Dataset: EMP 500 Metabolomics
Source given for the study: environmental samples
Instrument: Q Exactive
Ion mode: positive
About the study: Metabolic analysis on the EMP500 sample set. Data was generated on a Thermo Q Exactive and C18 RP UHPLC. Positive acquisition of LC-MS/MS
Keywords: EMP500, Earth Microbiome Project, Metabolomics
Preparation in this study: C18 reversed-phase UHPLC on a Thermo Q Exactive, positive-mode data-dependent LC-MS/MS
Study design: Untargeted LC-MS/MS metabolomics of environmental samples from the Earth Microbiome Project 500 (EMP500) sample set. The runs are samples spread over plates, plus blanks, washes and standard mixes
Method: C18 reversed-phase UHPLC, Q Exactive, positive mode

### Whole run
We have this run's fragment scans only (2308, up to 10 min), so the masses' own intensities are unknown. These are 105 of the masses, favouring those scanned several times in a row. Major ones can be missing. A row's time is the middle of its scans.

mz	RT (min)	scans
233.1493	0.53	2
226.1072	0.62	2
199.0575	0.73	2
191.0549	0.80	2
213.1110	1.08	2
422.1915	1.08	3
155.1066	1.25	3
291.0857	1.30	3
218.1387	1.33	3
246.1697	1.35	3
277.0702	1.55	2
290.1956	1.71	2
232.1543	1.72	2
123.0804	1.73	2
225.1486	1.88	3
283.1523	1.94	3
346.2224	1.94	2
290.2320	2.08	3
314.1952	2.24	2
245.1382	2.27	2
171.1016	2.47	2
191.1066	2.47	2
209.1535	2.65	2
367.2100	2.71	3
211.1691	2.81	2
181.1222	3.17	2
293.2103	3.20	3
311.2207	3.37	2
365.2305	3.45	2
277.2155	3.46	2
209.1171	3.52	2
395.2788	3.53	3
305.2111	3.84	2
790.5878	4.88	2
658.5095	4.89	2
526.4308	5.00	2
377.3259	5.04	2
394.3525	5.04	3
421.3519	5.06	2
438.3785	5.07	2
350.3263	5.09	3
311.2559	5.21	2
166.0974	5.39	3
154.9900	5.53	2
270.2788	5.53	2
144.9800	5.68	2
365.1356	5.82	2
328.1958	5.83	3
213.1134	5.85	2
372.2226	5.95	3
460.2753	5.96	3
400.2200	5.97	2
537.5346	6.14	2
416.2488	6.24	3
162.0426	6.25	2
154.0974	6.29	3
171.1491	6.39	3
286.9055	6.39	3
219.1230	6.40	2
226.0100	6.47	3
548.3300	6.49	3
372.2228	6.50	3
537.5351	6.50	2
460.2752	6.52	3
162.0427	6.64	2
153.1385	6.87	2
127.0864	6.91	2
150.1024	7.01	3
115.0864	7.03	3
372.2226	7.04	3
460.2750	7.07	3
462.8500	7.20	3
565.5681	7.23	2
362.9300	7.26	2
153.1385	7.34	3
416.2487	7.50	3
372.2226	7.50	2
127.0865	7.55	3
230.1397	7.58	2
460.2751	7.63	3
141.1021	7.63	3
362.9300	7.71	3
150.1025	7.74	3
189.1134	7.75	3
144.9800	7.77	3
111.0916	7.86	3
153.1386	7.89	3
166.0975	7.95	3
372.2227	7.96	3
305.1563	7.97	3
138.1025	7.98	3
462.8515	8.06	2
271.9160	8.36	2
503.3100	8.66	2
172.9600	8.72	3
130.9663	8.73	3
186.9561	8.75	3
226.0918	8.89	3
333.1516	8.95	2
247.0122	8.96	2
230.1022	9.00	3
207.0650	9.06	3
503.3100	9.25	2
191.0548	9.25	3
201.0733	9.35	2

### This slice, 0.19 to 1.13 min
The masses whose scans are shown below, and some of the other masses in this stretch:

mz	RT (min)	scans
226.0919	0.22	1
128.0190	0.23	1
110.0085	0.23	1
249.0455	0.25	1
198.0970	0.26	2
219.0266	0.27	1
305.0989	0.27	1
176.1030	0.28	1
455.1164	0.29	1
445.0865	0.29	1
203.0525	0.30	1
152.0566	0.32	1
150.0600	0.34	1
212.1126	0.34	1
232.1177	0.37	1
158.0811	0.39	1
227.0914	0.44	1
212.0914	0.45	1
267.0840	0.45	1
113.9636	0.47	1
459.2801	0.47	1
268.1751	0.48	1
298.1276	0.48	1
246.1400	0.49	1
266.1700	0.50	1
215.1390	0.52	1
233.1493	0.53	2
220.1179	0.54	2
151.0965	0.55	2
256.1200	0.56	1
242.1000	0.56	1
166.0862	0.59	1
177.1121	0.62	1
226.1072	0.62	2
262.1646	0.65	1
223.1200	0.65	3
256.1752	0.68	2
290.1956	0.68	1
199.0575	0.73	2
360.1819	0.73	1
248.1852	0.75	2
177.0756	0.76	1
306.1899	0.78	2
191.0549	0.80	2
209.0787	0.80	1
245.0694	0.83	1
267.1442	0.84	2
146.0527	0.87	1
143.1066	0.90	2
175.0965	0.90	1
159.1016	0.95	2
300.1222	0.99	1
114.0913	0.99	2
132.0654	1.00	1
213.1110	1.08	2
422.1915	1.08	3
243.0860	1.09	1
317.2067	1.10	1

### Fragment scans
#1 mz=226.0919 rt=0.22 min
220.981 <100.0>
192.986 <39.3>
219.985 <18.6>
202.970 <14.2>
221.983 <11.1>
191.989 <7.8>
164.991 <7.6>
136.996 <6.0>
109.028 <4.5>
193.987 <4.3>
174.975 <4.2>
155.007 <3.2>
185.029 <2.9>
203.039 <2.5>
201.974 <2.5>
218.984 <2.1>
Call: Tentative composition C7H16NO7+. Another ion of the same compound would help confirm this. Some main peaks are unassigned, so the spectrum may be mixed.

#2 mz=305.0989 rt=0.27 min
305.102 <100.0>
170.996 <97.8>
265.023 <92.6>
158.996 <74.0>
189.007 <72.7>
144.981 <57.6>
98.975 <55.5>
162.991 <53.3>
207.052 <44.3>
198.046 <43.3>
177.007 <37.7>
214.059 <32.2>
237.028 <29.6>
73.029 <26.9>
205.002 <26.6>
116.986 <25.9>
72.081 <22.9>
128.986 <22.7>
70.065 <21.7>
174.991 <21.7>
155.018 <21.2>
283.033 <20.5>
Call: By mass alone: 73.029 C3H5O2+, 72.081 C4H10N+, 70.065 C4H8N+.

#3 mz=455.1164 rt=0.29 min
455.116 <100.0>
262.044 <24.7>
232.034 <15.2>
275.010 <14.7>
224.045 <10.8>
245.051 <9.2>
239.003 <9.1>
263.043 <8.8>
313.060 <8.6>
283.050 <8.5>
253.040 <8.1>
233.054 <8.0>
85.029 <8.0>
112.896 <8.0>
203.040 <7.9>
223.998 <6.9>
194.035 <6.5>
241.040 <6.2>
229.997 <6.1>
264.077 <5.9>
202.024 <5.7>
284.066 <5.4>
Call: By mass alone: 85.029 C4H5O2+.

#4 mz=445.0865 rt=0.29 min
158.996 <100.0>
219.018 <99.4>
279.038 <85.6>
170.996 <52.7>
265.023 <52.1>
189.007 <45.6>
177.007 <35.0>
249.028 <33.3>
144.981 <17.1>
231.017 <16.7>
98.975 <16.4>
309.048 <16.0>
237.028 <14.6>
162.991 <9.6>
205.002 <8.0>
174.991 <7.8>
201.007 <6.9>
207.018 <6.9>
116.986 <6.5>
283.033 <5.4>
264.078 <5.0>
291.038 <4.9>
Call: Mass differences fit C6H12O6 to 265.023. Candidate ion formulas, none certain: C11H27O14P2+ 0.16.

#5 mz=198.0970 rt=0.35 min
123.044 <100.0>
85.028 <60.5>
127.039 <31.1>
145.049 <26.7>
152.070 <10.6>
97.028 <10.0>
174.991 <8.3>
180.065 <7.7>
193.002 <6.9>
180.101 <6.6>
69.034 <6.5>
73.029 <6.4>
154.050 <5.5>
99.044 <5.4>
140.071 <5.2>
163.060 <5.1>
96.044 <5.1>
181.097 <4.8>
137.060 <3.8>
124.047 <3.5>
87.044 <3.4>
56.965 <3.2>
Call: Tentative composition C6H16NO6+.
Assigned peaks: 69.034: C4H5O+ | 73.029: C3H5O2+ | 85.028: C4H5O2+ | 96.044: C5H6NO+ | 97.028: C5H5O2+ | 99.044: C5H7O2+ | 127.039: C6H7O3+ | 145.049: C6H9O4+ loss of 2 H2O + NH3 | 163.060: C6H11O5+ loss of H2O + NH3

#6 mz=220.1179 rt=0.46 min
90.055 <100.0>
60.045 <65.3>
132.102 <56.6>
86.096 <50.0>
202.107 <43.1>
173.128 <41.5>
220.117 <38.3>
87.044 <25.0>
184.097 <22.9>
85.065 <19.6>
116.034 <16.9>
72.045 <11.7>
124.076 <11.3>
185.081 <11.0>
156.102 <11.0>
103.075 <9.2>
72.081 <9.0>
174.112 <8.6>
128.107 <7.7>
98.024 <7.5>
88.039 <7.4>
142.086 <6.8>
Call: Likely pantothenic acid, CC(C)(CO)C(O)C(=O)NCCC(=O)O (C9H17NO5, [M+H]+).
Assigned peaks: 60.045: C2H6NO+ | 72.045: C3H6NO+ | 72.081: C4H10N+ | 85.065: C5H9O+ | 86.096: C5H12N+ | 87.044: C4H7O2+ | 88.039: C3H6NO2+ | 90.055: C3H8NO2+ | 98.024: C4H4NO2+ | 103.075: C5H11O2+ (*C(O)C(C)(C)CO) | 116.034: C4H6NO3+ (*C(=O)NCCC(=O)O) | 124.076: C7H10NO+ | 128.107: C7H14NO+ loss of C2H4O4 | 132.102: C6H14NO2+ loss of C3H4O3 | 142.086: C7H12NO2+ loss of C2H6O3 | 156.102: C8H14NO2+ loss of CH2O2 + H2O | 174.112: C8H16NO3+ loss of CH2O2 | 184.097: C9H14NO3+ loss of 2 H2O | 185.081: C9H13O4+ loss of H2O + NH3 | 202.107: C9H16NO4+ loss of H2O | 220.117: C9H18NO5+ precursor
Candidates for C9H17NO5 [M+H]+, with the chance of each: pantothenic acid, CC(C)(CO)C(O)C(=O)NCCC(=O)O: 82% | not listed: 18%

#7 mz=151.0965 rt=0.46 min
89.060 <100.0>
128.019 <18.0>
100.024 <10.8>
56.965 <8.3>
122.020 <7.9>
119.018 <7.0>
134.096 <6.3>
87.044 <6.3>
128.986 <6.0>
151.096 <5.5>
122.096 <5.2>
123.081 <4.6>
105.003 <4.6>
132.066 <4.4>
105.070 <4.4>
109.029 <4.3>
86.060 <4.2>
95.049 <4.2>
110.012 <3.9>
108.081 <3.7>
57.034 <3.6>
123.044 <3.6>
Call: Likely formula C6H14O4 ([M+H]+, ion C6H15O4+).
Assigned peaks: 87.044: C4H7O2+ | 89.060: C4H9O2+ loss of C2H6O2 | 151.096: C6H15O4+ precursor
Candidates for C6H14O4 [M+H]+, with the chance of each: Triethylene glycol, OCCOCCOCCO: 47% | 1,4-dimethoxybutane-2,3-diol, COCC(O)C(O)COC: 4% | not listed: 49%

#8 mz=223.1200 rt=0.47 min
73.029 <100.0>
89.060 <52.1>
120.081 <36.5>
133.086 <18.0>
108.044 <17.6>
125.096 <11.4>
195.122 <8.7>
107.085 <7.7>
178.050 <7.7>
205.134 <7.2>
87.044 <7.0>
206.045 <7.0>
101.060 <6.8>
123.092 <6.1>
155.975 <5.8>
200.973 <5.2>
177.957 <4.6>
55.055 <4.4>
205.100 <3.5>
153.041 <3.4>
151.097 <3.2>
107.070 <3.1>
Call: By mass alone: 123.092 C7H11N2+, 120.081 C8H10N+, 107.085 C8H11+, 89.060 C4H9O2+, 87.044 C4H7O2+, 73.029 C3H5O2+.

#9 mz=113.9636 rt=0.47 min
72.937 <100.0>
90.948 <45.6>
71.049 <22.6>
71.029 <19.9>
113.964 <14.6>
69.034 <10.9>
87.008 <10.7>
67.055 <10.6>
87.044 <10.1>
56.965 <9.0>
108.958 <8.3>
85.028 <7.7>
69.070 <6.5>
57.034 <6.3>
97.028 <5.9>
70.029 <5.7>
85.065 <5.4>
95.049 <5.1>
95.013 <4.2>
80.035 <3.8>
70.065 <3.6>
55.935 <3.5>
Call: Probably not a sample metabolite as such: iron adduct ion, FeC2H4NO+.

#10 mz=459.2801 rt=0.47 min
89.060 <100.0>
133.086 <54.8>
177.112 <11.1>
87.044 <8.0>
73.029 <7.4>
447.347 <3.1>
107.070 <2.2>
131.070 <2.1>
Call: Tentatively decaethylene glycol, OCCOCCOCCOCCOCCOCCOCCOCCOCCOCCO (C20H42O11, [M+H]+). Class: Organooxygen compounds.
Assigned peaks: 73.029: C3H5O2+ | 87.044: C4H7O2+ | 89.060: C4H9O2+ | 133.086: C6H13O3+ | 177.112: C8H17O4+
Candidates for C20H42O11 [M+H]+, with the chance of each: decaethylene glycol, OCCOCCOCCOCCOCCOCCOCCOCCOCCOCCO: 67% | not listed: 33%

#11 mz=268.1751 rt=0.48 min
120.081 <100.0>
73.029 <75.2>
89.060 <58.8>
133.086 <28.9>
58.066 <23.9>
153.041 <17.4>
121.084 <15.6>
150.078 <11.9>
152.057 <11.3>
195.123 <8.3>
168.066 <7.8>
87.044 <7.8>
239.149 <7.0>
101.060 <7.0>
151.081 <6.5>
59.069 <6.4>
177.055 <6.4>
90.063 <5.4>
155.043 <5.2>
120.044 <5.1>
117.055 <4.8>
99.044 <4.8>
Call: Tentative composition C11H26NO6+. The call may need more than this one scan.
Assigned peaks: 73.029: C3H5O2+ | 87.044: C4H7O2+ | 89.060: C4H9O2+ | 99.044: C5H7O2+ | 101.060: C5H9O2+ | 117.055: C5H9O3+ | 133.086: C6H13O3+ | 195.123: C8H19O5+ loss of C3H7NO | 239.149: C10H23O6+ loss of CH3N

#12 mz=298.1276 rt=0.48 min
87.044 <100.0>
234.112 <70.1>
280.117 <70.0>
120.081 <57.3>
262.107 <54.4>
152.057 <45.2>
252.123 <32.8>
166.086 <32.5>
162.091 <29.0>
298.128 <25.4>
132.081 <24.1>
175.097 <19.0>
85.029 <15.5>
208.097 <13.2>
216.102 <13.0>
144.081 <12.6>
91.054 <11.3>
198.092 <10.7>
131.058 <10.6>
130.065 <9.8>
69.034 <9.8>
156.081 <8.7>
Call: Likely formula C14H19NO6 ([M+H]+, ion C14H20NO6+). This scan alone may not settle the call.
Assigned peaks: 69.034: C4H5O+ | 85.029: C4H5O2+ | 87.044: C4H7O2+ | 91.054: C7H7+ | 120.081: C8H10N+ | 130.065: C9H8N+ | 132.081: C9H10N+ | 144.081: C10H10N+ | 156.081: C11H10N+ | 162.091: C10H12NO+ | 166.086: C9H12NO2+ | 175.097: C8H15O4+ | 198.092: C13H12NO+ | 208.097: C11H14NO3+ loss of C3H6O3 | 216.102: C13H14NO2+ | 234.112: C13H16NO3+ loss of CH2O2 + H2O | 252.123: C13H18NO4+ loss of CH2O2 | 262.107: C14H16NO4+ loss of 2 H2O | 280.117: C14H18NO5+ loss of H2O | 298.128: C14H20NO6+ precursor
Candidates for C14H19NO6 [M+H]+, with the chance of each: O=C(O)C(Cc1ccccc1)NCC(=O)C(O)C(O)CO: 16% | O=C(O)C(Cc1ccccc1)NCC1(O)OCC(O)C1O: 12% | not listed: 72%

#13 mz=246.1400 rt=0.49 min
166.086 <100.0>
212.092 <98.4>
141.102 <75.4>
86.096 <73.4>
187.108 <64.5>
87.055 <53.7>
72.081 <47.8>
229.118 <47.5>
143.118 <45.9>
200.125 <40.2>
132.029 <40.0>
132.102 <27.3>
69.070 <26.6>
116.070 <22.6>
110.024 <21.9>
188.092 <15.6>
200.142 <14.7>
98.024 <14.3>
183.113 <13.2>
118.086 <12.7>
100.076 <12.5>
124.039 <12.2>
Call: By mass alone: 87.055 C3H7N2O+.

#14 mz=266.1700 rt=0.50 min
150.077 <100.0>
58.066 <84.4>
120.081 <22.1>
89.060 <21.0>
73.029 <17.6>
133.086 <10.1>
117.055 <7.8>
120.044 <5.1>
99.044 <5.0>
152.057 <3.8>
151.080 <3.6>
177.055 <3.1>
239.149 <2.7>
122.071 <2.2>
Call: By mass alone: 120.081 C8H10N+, 117.055 C5H9O3+, 89.060 C4H9O2+, 73.029 C3H5O2+, 58.066 C3H8N+.

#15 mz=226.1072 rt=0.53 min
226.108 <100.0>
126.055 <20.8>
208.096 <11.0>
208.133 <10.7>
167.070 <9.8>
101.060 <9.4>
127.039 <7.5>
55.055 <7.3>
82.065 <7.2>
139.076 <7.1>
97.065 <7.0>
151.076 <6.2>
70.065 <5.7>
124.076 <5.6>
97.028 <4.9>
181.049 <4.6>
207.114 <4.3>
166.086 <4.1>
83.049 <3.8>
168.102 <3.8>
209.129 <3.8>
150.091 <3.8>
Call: Mass differences fit H2O to 208.096, C2H7N to 181.049, C2H5NO2 to 151.076, C5H7NO3 to 97.065. By mass alone: 83.049 C5H7O+, 82.065 C5H8N+, 70.065 C4H8N+, 55.055 C4H7+.

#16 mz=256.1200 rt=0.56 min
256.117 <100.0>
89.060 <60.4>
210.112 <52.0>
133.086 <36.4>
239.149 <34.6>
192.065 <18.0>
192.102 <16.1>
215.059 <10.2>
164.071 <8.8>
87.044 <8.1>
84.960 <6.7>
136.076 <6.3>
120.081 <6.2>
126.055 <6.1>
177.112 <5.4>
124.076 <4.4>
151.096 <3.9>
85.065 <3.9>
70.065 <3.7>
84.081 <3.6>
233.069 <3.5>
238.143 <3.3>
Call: By mass alone: 136.076 C8H10NO+, 126.055 C6H8NO2+, 120.081 C8H10N+, 89.060 C4H9O2+, 87.044 C4H7O2+, 84.081 C5H10N+, 70.065 C4H8N+.

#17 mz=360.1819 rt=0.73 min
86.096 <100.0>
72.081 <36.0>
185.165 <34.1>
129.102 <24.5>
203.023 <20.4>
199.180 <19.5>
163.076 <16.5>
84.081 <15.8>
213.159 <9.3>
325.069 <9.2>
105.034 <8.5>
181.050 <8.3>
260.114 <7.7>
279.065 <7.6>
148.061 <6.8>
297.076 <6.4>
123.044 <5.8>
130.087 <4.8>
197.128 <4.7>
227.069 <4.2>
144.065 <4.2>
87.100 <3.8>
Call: Tentative composition C20H26NO5+. This scan alone may not settle the call.
Assigned peaks: 105.034: C7H5O+ | 123.044: C7H7O2+ | 163.076: C10H11O2+ | 181.050: C9H9O4+ | 227.069: C14H11O3+

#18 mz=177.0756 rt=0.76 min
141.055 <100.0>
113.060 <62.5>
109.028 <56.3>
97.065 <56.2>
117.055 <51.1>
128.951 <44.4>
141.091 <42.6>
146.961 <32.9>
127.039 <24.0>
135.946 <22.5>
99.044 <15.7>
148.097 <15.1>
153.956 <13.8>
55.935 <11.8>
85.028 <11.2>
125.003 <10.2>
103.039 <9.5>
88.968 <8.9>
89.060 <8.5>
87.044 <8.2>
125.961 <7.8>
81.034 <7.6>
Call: Likely formula C7H12O5 ([M+H]+, ion C7H13O5+).
Assigned peaks: 81.034: C5H5O+ | 85.028: C4H5O2+ loss of C3H8O3 | 87.044: C4H7O2+ loss of C3H6O3 | 89.060: C4H9O2+ loss of C3H4O3 | 97.065: C6H9O+ loss of CH4O4 | 99.044: C5H7O2+ loss of C2H6O3 | 103.039: C4H7O3+ loss of C3H6O2 | 109.028: C6H5O2+ | 113.060: C6H9O2+ loss of CH2O2 + H2O | 117.055: C5H9O3+ loss of C2H4O2 | 127.039: C6H7O3+ | 141.055: C7H9O3+ loss of 2 H2O
Candidates for C7H12O5 [M+H]+, with the chance of each: 3-Hydroxy-5-methoxy-3-methyl-5-oxopentanoic acid, COC(=O)CC(C)(O)CC(=O)O: 32% | not listed: 68%

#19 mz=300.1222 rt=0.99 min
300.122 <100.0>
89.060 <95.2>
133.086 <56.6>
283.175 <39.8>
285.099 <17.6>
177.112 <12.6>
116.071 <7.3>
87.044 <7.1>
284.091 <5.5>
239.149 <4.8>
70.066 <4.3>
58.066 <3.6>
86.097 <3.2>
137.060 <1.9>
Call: By mass alone: 116.071 C5H10NO2+, 89.060 C4H9O2+, 87.044 C4H7O2+.

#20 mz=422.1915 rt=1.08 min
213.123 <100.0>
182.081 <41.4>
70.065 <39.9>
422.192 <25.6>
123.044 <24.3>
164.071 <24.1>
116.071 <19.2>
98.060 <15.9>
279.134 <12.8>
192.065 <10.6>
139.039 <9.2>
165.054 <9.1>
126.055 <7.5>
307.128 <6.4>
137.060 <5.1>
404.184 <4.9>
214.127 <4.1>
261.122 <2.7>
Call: Likely formula C20H27N3O7 ([M+H]+, ion C20H28N3O7+).
Assigned peaks: 70.065: C4H8N+ | 98.060: C5H8NO+ | 116.071: C5H10NO2+ | 123.044: C7H7O2+ | 126.055: C6H8NO2+ | 137.060: C8H9O2+ | 139.039: C7H7O3+ | 164.071: C9H10NO2+ | 165.054: C9H9O3+ | 182.081: C9H12NO3+ | 192.065: C10H10NO3+ | 213.123: C10H17N2O3+ | 279.134: C14H19N2O4+ | 307.128: C15H19N2O5+ | 404.184: C20H26N3O6+ loss of H2O | 422.192: C20H28N3O7+ precursor

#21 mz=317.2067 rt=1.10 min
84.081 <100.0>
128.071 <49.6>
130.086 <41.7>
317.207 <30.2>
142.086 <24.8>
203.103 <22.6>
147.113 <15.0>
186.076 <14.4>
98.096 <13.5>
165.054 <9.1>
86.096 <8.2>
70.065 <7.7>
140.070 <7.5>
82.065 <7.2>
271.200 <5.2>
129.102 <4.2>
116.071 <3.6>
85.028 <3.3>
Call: Likely formula C15H28N2O5 ([M+H]+, ion C15H29N2O5+). Class: Carboxylic acids and derivatives.
Assigned peaks: 70.065: C4H8N+ | 82.065: C5H8N+ | 84.081: C5H10N+ | 86.096: C5H12N+ | 98.096: C6H12N+ | 128.071: C6H10NO2+ | 129.102: C6H13N2O+ | 130.086: C6H12NO2+ | 140.070: C7H10NO2+ | 142.086: C7H12NO2+ | 147.113: C6H15N2O2+ | 165.054: C9H9O3+ | 186.076: C8H12NO4+ | 203.103: C8H15N2O4+ | 271.200: C14H27N2O3+ loss of CH2O2 | 317.207: C15H29N2O5+ precursor

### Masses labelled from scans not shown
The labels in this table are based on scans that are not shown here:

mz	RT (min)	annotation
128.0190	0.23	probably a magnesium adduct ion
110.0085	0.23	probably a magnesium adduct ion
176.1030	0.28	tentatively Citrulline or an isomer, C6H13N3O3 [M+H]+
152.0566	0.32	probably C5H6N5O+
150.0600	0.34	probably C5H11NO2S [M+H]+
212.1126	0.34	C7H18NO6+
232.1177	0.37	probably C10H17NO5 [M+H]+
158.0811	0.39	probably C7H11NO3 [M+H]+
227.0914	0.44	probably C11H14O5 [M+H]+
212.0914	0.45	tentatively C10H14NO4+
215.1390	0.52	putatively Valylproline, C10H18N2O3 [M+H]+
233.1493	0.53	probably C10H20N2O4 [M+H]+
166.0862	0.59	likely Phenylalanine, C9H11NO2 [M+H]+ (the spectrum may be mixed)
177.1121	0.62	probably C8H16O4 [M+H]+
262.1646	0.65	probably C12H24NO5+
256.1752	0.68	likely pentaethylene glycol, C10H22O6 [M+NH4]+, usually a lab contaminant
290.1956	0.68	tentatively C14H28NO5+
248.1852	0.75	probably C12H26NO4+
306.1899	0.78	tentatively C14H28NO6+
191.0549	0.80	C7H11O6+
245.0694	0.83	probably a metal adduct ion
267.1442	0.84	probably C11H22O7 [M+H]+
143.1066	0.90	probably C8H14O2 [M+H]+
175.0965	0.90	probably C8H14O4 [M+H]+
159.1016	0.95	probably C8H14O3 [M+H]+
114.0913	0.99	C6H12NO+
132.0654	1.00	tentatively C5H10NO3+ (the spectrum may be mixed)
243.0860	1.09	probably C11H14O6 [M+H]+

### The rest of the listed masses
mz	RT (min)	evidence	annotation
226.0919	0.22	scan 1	tentatively C7H16NO7+ (the spectrum may be mixed)
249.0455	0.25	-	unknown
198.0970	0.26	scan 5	tentatively C6H16NO6+
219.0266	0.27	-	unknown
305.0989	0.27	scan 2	unknown
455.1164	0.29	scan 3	unknown
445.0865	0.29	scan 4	unknown
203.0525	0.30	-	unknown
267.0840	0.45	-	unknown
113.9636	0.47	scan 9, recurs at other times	probably an iron adduct ion (perhaps background, or a peak's tail)
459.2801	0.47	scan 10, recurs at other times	tentatively decaethylene glycol, C20H42O11 [M+H]+, usually a lab contaminant (perhaps background, or a peak's tail)
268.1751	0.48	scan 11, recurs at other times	tentatively C11H26NO6+ (perhaps background, or a peak's tail)
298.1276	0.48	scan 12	probably C14H19NO6 [M+H]+
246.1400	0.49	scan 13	unknown
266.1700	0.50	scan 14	unknown
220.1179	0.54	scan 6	likely pantothenic acid, C9H17NO5 [M+H]+
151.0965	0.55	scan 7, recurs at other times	probably C6H14O4 [M+H]+ (perhaps background, or a peak's tail)
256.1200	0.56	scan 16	unknown
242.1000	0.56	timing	probably [M+Na]+ of the molecule that gives 220.1179 (likely pantothenic acid)
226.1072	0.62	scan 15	unknown
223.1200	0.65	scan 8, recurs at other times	unknown (perhaps background, or a peak's tail)
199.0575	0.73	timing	probably [M+Na]+ of the molecule that gives 177.0756 (C7H12O5)
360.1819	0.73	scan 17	tentatively C20H26NO5+
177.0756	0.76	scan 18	probably C7H12O5 [M+H]+
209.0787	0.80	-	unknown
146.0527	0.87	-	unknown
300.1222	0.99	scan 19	unknown
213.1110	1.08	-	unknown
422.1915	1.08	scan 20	probably C20H27N3O7 [M+H]+
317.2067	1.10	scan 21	probably C15H28N2O5 [M+H]+

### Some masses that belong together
- At 0.54 min, 2 masses probably come from one molecule, likely pantothenic acid (C9H17NO5): 220.1179 [M+H]+ and 242.1000 [M+Na]+.
- At 0.76 min, 2 masses probably come from one molecule, C7H12O5: 177.0756 [M+H]+ and 199.0575 [M+Na]+.